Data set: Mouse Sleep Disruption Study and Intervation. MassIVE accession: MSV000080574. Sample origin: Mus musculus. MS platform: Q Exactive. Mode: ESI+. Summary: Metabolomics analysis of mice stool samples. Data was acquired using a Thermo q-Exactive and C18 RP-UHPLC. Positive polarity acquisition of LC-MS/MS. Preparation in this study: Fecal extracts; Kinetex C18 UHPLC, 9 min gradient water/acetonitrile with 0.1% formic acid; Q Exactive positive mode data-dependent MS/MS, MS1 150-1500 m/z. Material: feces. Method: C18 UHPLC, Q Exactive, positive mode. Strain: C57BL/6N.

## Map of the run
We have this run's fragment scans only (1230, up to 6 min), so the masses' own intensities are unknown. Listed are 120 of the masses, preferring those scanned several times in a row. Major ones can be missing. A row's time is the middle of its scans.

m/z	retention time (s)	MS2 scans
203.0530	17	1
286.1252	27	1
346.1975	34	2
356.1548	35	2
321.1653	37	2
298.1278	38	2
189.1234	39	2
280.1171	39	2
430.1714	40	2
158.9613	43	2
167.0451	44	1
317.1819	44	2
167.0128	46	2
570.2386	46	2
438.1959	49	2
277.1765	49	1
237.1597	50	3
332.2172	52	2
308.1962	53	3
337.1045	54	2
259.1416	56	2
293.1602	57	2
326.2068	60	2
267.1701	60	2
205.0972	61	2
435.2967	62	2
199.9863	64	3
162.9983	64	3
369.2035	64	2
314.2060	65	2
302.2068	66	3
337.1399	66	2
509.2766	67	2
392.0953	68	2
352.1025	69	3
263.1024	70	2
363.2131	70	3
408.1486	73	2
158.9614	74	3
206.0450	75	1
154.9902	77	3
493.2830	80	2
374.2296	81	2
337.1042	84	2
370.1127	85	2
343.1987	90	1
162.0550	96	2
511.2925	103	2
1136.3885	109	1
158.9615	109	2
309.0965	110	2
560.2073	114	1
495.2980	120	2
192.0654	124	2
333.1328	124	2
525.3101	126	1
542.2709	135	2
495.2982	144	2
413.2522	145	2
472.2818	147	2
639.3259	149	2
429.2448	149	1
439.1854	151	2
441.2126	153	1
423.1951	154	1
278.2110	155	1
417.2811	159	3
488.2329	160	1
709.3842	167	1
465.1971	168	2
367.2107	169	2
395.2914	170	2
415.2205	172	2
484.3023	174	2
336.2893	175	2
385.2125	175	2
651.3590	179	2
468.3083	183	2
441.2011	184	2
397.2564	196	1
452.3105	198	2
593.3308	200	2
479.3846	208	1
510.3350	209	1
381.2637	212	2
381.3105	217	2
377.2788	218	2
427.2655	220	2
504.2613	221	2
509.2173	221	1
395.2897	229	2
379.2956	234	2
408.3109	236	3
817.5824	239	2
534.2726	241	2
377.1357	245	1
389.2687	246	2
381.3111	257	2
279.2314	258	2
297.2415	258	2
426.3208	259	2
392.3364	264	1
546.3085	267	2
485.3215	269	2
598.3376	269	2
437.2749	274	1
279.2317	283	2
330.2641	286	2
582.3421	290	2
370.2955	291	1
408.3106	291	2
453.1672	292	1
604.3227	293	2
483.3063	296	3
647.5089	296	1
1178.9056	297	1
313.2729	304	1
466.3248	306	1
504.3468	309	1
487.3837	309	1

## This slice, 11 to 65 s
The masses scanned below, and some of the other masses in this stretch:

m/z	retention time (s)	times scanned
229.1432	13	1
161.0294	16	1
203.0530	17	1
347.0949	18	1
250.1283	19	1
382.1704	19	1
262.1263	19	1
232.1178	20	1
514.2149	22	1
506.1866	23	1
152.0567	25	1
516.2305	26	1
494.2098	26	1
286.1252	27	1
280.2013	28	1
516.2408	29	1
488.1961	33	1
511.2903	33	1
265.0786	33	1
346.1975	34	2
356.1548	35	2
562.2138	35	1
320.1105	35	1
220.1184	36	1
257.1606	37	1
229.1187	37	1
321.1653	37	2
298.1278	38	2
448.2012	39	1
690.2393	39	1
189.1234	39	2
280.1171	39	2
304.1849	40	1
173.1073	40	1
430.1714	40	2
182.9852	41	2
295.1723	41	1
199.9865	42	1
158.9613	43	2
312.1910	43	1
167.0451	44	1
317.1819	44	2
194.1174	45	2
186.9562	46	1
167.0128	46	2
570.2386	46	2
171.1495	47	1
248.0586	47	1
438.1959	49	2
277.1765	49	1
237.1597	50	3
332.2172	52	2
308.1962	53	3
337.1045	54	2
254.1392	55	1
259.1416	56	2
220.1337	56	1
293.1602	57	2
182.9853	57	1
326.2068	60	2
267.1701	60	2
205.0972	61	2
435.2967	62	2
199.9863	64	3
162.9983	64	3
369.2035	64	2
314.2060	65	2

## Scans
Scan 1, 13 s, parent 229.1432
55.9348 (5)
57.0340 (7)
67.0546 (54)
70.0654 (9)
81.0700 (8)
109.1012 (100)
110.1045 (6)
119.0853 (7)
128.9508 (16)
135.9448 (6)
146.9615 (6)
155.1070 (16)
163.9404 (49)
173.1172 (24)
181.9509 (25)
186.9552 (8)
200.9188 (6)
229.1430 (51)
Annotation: C12H21O4+; most likely C12H20O4 as [M+H]+. No structure assigned. Estimated probability 0.87.
Assigned peaks:
229.1430: precursor
173.1172: C9H17O3+ loss of C3H4O
155.1070: C9H15O2+ loss of C3H6O2
119.0853: C9H11+
109.1012: C8H13+
81.0700: C6H9+
67.0546: C5H7+
57.0340: C3H5O+

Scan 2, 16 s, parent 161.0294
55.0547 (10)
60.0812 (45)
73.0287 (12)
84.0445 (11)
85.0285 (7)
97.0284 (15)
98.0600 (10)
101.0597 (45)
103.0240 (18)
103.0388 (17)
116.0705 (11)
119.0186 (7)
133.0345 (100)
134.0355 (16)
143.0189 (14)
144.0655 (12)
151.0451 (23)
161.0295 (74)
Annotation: Neutral losses: H2O to 143.0189, CO to 133.0345.

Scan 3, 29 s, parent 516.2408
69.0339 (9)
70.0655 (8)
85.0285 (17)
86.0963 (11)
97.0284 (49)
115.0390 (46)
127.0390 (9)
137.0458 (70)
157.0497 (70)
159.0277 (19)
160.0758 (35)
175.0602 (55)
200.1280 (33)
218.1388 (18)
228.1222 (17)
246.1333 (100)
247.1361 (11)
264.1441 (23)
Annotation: Low-mass fragments fit 137.0458 C5H5N4O+, 127.0390 C6H7O3+, 115.0390 C5H7O3+, 97.0284 C5H5O2+, 86.0963 C5H12N+, 85.0285 C4H5O2+, 70.0655 C4H8N+, 69.0339 C4H5O+.

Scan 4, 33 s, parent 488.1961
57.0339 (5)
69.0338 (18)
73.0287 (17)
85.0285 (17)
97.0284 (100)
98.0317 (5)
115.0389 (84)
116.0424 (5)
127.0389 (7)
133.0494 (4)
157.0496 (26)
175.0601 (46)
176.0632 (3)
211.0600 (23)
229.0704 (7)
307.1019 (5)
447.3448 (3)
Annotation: C18H34NO14+; most likely C18H30O14 as [M+NH4]+. No structure assigned. Estimated probability 0.99. Likely class: Organooxygen compounds.
Assigned peaks:
307.1019: C12H19O9+
229.0704: C10H13O6+
211.0600: C10H11O5+
175.0601: C7H11O5+
157.0496: C7H9O4+
133.0494: C5H9O4+
127.0389: C6H7O3+
115.0389: C5H7O3+
97.0284: C5H5O2+
85.0285: C4H5O2+
73.0287: C3H5O2+
69.0338: C4H5O+
57.0339: C3H5O+

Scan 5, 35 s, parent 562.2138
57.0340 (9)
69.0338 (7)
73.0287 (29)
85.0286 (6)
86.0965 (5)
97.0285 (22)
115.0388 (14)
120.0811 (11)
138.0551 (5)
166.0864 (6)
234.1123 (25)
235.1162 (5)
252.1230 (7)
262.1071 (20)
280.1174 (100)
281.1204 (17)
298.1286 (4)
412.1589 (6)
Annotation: Ion formula probably C24H36NO14+. Estimated probability 0.74.
Assigned peaks:
412.1589: C19H26NO9+
298.1286: C14H20NO6+
280.1174: C14H18NO5+
262.1071: C14H16NO4+
252.1230: C13H18NO4+
234.1123: C13H16NO3+
166.0864: C9H12NO2+
138.0551: C7H8NO2+
120.0811: C8H10N+
115.0388: C5H7O3+
97.0285: C5H5O2+
86.0965: C5H12N+
85.0286: C4H5O2+
73.0287: C3H5O2+
69.0338: C4H5O+
57.0340: C3H5O+

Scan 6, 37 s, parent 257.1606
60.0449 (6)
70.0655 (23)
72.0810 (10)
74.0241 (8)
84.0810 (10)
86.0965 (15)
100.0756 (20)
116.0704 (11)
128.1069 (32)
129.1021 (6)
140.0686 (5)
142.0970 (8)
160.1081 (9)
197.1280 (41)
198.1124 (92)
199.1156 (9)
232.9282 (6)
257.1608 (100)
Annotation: C11H21N4O3+; most likely C11H20N4O3 as [M+H]+. No structure assigned. Estimated probability 0.94. Likely class: Carboxylic acids and derivatives.
Assigned peaks:
257.1608: precursor
198.1124: C10H16NO3+ loss of CH5N3
197.1280: C10H17N2O2+ loss of CH4N2O
160.1081: C6H14N3O2+ loss of C5H7NO
142.0970: C6H12N3O+
129.1021: C6H13N2O+
128.1069: C7H14NO+
116.0704: C5H10NO2+
100.0756: C5H10NO+
86.0965: C5H12N+
84.0810: C5H10N+
74.0241: C2H4NO2+
72.0810: C4H10N+
70.0655: C4H8N+
60.0449: C2H6NO+
Possible structures for C11H20N4O3 [M+H]+ (probability):
N=C(N)NCCCCC(=O)N1CCCC1C(=O)O (in silico), p=15%
not listed, p=85%

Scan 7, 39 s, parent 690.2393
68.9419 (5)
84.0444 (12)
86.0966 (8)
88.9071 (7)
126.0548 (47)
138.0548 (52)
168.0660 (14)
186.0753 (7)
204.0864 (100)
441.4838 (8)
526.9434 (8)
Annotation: Candidate ion formulas, none certain: C33H40NO15+ 0.69. If C33H40NO15+: fragment formulas: 204.0864 C8H14NO5+, 186.0753 C8H12NO4+, 168.0660 C8H10NO3+.

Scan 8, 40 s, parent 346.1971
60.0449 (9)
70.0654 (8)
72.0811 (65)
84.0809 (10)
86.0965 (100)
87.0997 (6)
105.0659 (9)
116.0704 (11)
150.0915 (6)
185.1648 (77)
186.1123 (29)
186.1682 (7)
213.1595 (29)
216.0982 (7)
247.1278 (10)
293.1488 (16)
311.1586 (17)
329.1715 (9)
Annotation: C15H28N3O6+; most likely C15H27N3O6 as [M+H]+. No structure assigned. Estimated probability 0.97. Likely class: Polypeptides.
Assigned peaks:
329.1715: C15H25N2O6+ loss of NH3
293.1488: C15H21N2O4+ loss of 2 H2O + NH3
247.1278: C10H19N2O5+ loss of C5H9NO
216.0982: C8H14N3O4+
213.1595: C11H21N2O2+
186.1123: C9H16NO3+
185.1648: C10H21N2O+
150.0915: C9H12NO+
116.0704: C5H10NO2+
105.0659: C3H9N2O2+
86.0965: C5H12N+
84.0809: C5H10N+
72.0811: C4H10N+
70.0654: C4H8N+
60.0449: C2H6NO+
Possible structures for C15H27N3O6 [M+H]+ (probability):
Val-Leu-Asp, CC(C)CC(NC(=O)C(N)C(C)C)C(=O)NC(CC(=O)O)C(=O)O, p=11%
Val-Ile-Asp, CCC(C)C(NC(=O)C(N)C(C)C)C(=O)NC(CC(=O)O)C(=O)O, p=5%
Leu-Val-Asp, CC(C)CC(N)C(=O)NC(C(=O)NC(CC(=O)O)C(=O)O)C(C)C, p=3%
not listed, p=81%

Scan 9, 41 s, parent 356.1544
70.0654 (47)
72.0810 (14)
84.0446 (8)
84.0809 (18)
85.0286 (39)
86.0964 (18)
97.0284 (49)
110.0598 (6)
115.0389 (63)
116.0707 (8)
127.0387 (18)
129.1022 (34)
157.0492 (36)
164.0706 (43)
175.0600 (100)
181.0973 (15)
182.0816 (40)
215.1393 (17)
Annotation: Composition C13H26NO10+; not identified further. Estimated probability 0.97. Likely class: Organooxygen compounds. A better scan would help confirm this.
Assigned peaks:
182.0816: C9H12NO3+
175.0600: C7H11O5+
164.0706: C9H10NO2+
157.0492: C7H9O4+
127.0387: C6H7O3+
115.0389: C5H7O3+
97.0284: C5H5O2+
85.0286: C4H5O2+

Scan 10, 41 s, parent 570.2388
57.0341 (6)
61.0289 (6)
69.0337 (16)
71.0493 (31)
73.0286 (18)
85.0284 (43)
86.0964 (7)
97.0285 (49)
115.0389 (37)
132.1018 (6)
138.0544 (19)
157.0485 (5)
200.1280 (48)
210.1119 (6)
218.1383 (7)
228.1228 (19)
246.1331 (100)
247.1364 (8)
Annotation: Composition C23H40NO15+; not identified further. Estimated probability 0.98.
Assigned peaks:
246.1331: C11H20NO5+
228.1228: C11H18NO4+
218.1383: C10H20NO4+
210.1119: C11H16NO3+
200.1280: C10H18NO3+
138.0544: C7H8NO2+
132.1018: C6H14NO2+
115.0389: C5H7O3+
97.0285: C5H5O2+
86.0964: C5H12N+
85.0284: C4H5O2+
73.0286: C3H5O2+
71.0493: C4H7O+
69.0337: C4H5O+
61.0289: C2H5O2+
57.0341: C3H5O+

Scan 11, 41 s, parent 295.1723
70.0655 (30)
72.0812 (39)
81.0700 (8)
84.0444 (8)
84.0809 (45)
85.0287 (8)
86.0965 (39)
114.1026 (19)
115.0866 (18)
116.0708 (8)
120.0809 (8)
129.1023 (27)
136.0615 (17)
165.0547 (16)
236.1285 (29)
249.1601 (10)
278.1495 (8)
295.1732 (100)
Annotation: Low-mass fragments fit 129.1023 C6H13N2O+, 116.0708 C5H10NO2+, 115.0866 C5H11N2O+, 114.1026 C5H12N3+, 86.0965 C5H12N+, 85.0287 C4H5O2+, 84.0809 C5H10N+, 84.0444 C4H6NO+, 81.0700 C6H9+, 72.0812 C4H10N+, 70.0655 C4H8N+. Commonly read as 86.0965 (leucine or isoleucine immonium), 84.0809 (lysine or pipecolate immonium), 84.0444 (glutamate or glutamine fragment), though other structures fit.

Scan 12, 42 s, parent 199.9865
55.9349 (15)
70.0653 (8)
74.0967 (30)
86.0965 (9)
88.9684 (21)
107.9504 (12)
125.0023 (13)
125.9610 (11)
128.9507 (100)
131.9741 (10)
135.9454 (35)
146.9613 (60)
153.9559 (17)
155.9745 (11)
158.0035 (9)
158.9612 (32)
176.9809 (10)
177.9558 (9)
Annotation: Reads as inorganic or metal-containing ion. Estimated probability 0.80.

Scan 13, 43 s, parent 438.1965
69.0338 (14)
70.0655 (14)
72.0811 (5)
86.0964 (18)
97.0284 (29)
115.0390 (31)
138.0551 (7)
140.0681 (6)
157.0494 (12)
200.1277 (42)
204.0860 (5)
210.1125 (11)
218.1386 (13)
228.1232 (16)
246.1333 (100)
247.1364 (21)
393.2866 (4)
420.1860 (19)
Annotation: The ion is best explained as C18H32NO11+.
Assigned peaks:
420.1860: C18H30NO10+ loss of H2O
246.1333: C11H20NO5+
228.1232: C11H18NO4+
218.1386: C10H20NO4+
210.1125: C11H16NO3+
204.0860: C8H14NO5+
200.1277: C10H18NO3+
157.0494: C7H9O4+
138.0551: C7H8NO2+
115.0390: C5H7O3+
97.0284: C5H5O2+
86.0964: C5H12N+
72.0811: C4H10N+
70.0655: C4H8N+
69.0338: C4H5O+

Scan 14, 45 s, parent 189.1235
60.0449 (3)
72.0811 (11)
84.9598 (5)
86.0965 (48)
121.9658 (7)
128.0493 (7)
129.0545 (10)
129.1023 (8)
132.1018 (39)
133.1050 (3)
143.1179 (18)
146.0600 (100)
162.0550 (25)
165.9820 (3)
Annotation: C8H17N2O3+; most likely C8H16N2O3 as [M+H]+. No structure assigned.

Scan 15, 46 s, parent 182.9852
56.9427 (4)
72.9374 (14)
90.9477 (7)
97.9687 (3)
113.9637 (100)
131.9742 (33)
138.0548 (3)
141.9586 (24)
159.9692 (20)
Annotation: Reads as inorganic or metal-containing ion. Estimated probability 0.80.

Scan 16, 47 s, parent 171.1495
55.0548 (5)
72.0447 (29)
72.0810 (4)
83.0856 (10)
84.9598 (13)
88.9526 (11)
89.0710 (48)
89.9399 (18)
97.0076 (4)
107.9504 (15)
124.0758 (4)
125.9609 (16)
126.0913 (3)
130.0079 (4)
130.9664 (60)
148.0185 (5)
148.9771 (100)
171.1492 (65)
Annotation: Ion formula probably C9H19N2O+. Some main peaks are unassigned, so the spectrum may be mixed.

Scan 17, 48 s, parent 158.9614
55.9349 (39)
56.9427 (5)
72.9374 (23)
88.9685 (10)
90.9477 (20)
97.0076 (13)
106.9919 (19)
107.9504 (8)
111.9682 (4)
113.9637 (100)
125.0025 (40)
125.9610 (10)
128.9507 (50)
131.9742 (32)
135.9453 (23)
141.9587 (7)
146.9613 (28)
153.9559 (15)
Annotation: Reads as salt cluster ion. Estimated probability 0.80.

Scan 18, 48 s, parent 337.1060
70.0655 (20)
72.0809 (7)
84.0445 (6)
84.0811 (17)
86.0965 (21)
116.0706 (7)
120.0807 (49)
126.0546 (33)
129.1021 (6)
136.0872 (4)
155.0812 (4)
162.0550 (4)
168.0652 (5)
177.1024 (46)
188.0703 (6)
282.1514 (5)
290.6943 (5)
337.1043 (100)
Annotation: Ion formula probably C15H18ClN4O3+. Estimated probability 0.64.
Assigned peaks:
337.1043: precursor
188.0703: C11H10NO2+
177.1024: C10H13N2O+
168.0652: C8H10NO3+
162.0550: C9H8NO2+
155.0812: C7H11N2O2+
136.0872: C7H10N3+
129.1021: C6H13N2O+
126.0546: C6H8NO2+
120.0807: C8H10N+
116.0706: C5H10NO2+
86.0965: C5H12N+
84.0811: C5H10N+
84.0445: C4H6NO+
72.0809: C4H10N+
70.0655: C4H8N+

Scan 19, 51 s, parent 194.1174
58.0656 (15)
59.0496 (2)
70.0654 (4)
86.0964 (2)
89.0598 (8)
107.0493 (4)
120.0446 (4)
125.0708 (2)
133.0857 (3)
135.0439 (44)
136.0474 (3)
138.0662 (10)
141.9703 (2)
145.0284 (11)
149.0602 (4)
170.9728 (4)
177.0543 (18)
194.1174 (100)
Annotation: Ion formula probably C11H16NO2+. Estimated probability 0.79.
Assigned peaks:
194.1174: precursor
149.0602: C9H9O2+ loss of C2H7N
135.0439: C8H7O2+ loss of C3H9N
120.0446: C7H6NO+ loss of C4H10O
107.0493: C7H7O+ loss of C4H9NO
86.0964: C5H12N+
70.0654: C4H8N+
59.0496: C3H7O+
58.0656: C3H8N+
Possible structures for C11H16NO2 [M]+ (probability):
(4-carboxyphenyl)methyl-trimethylazanium, C[N+](C)(C)Cc1ccc(C(=O)O)cc1, p=16%
not listed, p=84%

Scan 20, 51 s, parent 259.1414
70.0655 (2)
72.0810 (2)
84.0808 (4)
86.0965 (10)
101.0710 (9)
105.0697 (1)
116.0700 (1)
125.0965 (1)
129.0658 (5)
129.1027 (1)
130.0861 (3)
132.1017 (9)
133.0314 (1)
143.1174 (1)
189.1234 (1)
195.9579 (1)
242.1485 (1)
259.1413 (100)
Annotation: Low-mass fragments fit 129.1027 C6H13N2O+, 129.0658 C5H9N2O2+, 125.0965 C8H13O+, 116.0700 C5H10NO2+, 105.0697 C8H9+, 101.0710 C4H9N2O+, 86.0965 C5H12N+, 84.0808 C5H10N+, 72.0810 C4H10N+, 70.0655 C4H8N+. Commonly read as 86.0965 (leucine or isoleucine immonium), 84.0808 (lysine or pipecolate immonium), 70.0655 (proline immonium), though other structures fit.

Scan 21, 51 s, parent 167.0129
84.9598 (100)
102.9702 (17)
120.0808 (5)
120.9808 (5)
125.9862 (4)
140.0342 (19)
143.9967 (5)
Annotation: Probably not a sample metabolite as such: calcium adduct ion, CaC5H7N2O2+. Estimated probability 0.86.

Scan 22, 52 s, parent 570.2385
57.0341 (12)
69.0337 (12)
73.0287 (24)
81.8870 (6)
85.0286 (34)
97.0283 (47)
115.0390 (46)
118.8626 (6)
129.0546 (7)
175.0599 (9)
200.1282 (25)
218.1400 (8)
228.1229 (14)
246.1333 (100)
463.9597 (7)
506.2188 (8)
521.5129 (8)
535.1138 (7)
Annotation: C23H40NO15+; most likely C23H39NO15 as [M+H]+. No structure assigned. Estimated probability 0.80.
Assigned peaks:
246.1333: C11H20NO5+
228.1229: C11H18NO4+
200.1282: C10H18NO3+
175.0599: C7H11O5+
129.0546: C6H9O3+
115.0390: C5H7O3+
97.0283: C5H5O2+
85.0286: C4H5O2+
73.0287: C3H5O2+
69.0337: C4H5O+
57.0341: C3H5O+

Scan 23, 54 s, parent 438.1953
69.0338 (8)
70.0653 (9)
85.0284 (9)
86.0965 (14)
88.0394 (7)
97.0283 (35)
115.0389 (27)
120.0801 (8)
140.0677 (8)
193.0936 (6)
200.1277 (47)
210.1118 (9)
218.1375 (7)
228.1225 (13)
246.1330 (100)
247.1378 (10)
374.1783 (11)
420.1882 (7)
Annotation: Neutral losses: CH2O2 + H2O to 374.1783. Low-mass fragments fit 120.0801 C8H10N+, 115.0389 C5H7O3+, 97.0283 C5H5O2+, 88.0394 C3H6NO2+, 86.0965 C5H12N+, 85.0284 C4H5O2+, 70.0653 C4H8N+, 69.0338 C4H5O+.

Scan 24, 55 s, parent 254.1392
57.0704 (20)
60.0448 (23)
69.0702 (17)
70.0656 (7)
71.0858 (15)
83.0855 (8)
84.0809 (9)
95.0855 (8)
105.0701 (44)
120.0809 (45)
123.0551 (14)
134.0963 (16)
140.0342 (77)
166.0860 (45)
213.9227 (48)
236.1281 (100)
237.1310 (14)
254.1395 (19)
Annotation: C13H20NO4+; most likely C13H19NO4 as [M+H]+. No structure assigned. Estimated probability 0.75.
Assigned peaks:
254.1395: precursor
236.1281: C13H18NO3+ loss of H2O
166.0860: C9H12NO2+ loss of C4H8O2
140.0342: C6H6NO3+
134.0963: C9H12N+
120.0809: C8H10N+
105.0701: C8H9+
95.0855: C7H11+
84.0809: C5H10N+
83.0855: C6H11+
71.0858: C5H11+
70.0656: C4H8N+
69.0702: C5H9+
60.0448: C2H6NO+
57.0704: C4H9+

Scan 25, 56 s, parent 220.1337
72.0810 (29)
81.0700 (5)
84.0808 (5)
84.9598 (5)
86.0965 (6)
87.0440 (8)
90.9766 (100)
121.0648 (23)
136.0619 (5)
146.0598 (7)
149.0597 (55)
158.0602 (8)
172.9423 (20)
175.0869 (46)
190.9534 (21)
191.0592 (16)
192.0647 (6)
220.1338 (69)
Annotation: Ion formula probably C13H18NO2+. Another ion of the same compound would help confirm this. Some main peaks are unassigned, so the spectrum may be mixed.

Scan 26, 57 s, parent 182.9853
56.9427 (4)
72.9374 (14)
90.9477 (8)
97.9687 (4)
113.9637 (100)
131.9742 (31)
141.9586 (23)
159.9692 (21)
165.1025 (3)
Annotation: Reads as inorganic or metal-containing ion. Estimated probability 0.80.

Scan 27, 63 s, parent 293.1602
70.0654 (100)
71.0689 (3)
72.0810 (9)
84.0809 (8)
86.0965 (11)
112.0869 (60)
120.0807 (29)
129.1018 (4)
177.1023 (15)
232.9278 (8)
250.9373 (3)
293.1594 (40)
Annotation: Candidate ion formulas, none certain: C14H21N4O3+ 0.89. The first would be C14H20N4O3 as [M+H]+. If C14H21N4O3+: fragment formulas: 177.1023 C10H13N2O+, 129.1018 C6H13N2O+, 120.0807 C8H10N+, 112.0869 C5H10N3+, 86.0965 C5H12N+, 84.0809 C5H10N+, 72.0810 C4H10N+, 70.0654 C4H8N+.

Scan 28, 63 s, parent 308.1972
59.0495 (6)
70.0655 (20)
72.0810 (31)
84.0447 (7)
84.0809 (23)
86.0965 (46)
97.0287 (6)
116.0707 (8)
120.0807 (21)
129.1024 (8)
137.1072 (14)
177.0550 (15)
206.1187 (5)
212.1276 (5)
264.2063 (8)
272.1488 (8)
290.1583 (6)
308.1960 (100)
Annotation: C16H26N3O3+; most likely C16H25N3O3 as [M+H]+. No structure assigned. Estimated probability 0.75. Likely class: Carboxylic acids and derivatives.
Assigned peaks:
308.1960: precursor
264.2063: C15H26N3O+ loss of CO2
212.1276: C11H18NO3+ loss of C5H8N2
177.0550: C10H9O3+
137.1072: C8H13N2+
129.1024: C6H13N2O+
120.0807: C8H10N+
116.0707: C5H10NO2+
97.0287: C5H5O2+
86.0965: C5H12N+
84.0809: C5H10N+
84.0447: C4H6NO+
72.0810: C4H10N+
70.0655: C4H8N+
59.0495: C3H7O+

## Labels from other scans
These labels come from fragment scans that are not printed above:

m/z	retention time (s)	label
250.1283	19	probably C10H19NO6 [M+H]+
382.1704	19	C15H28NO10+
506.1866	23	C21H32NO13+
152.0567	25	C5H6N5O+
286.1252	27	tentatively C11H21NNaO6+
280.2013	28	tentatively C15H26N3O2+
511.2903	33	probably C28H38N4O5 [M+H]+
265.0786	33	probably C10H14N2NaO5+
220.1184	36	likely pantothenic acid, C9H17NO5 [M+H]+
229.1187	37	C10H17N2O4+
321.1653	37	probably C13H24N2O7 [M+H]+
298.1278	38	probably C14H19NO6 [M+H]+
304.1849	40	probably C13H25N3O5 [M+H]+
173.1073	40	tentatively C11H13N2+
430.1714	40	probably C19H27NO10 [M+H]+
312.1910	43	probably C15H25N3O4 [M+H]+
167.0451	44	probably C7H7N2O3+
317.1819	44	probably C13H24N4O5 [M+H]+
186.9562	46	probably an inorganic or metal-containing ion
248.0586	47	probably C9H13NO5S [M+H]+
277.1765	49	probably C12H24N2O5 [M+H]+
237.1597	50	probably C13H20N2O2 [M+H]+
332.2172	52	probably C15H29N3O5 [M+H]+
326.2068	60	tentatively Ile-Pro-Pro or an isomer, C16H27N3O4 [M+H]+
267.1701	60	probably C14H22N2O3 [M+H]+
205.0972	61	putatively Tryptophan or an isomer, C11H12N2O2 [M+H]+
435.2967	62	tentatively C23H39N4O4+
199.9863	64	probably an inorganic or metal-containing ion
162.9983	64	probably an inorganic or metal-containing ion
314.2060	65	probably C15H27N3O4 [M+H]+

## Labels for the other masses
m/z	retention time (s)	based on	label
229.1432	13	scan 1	probably C12H20O4 [M+H]+
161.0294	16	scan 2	unlabelled
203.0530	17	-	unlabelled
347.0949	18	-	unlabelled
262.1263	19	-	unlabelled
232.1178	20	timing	probably [M+H-H2O]+ of the molecule that gives 250.1283 (C10H19NO6)
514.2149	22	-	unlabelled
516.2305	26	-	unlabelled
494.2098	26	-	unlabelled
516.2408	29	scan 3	unlabelled
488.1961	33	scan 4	probably C18H30O14 [M+NH4]+
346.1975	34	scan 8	probably C15H27N3O6 [M+H]+
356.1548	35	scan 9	probably C13H26NO10+
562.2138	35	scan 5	tentatively C24H36NO14+
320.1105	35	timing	probably [M+Na]+ of the molecule that gives 298.1278 (C14H19NO6)
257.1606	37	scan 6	probably C11H20N4O3 [M+H]+
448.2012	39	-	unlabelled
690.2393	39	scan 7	unlabelled
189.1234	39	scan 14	probably C8H16N2O3 [M+H]+
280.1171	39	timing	probably [M+H-H2O]+ of the molecule that gives 298.1278 (C14H19NO6)
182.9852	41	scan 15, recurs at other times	probably an inorganic or metal-containing ion (perhaps background, or a peak's tail)
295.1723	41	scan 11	unlabelled
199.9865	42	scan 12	probably an inorganic or metal-containing ion
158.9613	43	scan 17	probably a salt cluster ion
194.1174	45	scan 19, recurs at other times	tentatively C11H16NO2+ (perhaps background, or a peak's tail)
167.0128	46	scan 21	probably a calcium adduct ion
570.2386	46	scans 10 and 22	probably C23H39NO15 [M+H]+
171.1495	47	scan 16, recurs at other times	tentatively C9H19N2O+ (the spectrum may be mixed) (perhaps background, or a peak's tail)
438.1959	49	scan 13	C18H32NO11+
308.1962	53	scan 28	probably C16H25N3O3 [M+H]+
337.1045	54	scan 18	tentatively C15H18ClN4O3+
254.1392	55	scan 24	probably C13H19NO4 [M+H]+
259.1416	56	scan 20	unlabelled
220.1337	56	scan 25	tentatively C13H18NO2+ (the spectrum may be mixed)
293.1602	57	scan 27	unlabelled
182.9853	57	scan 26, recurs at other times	probably an inorganic or metal-containing ion (perhaps background, or a peak's tail)
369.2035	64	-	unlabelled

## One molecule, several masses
- At 19 s, 2 masses probably come from one molecule, C10H19NO6: 250.1283 [M+H]+ and 232.1178 [M+H-H2O]+.
- At 38 s, 3 masses probably come from one molecule, C14H19NO6: 298.1278 [M+H]+, 320.1105 [M+Na]+ and 280.1171 [M+H-H2O]+.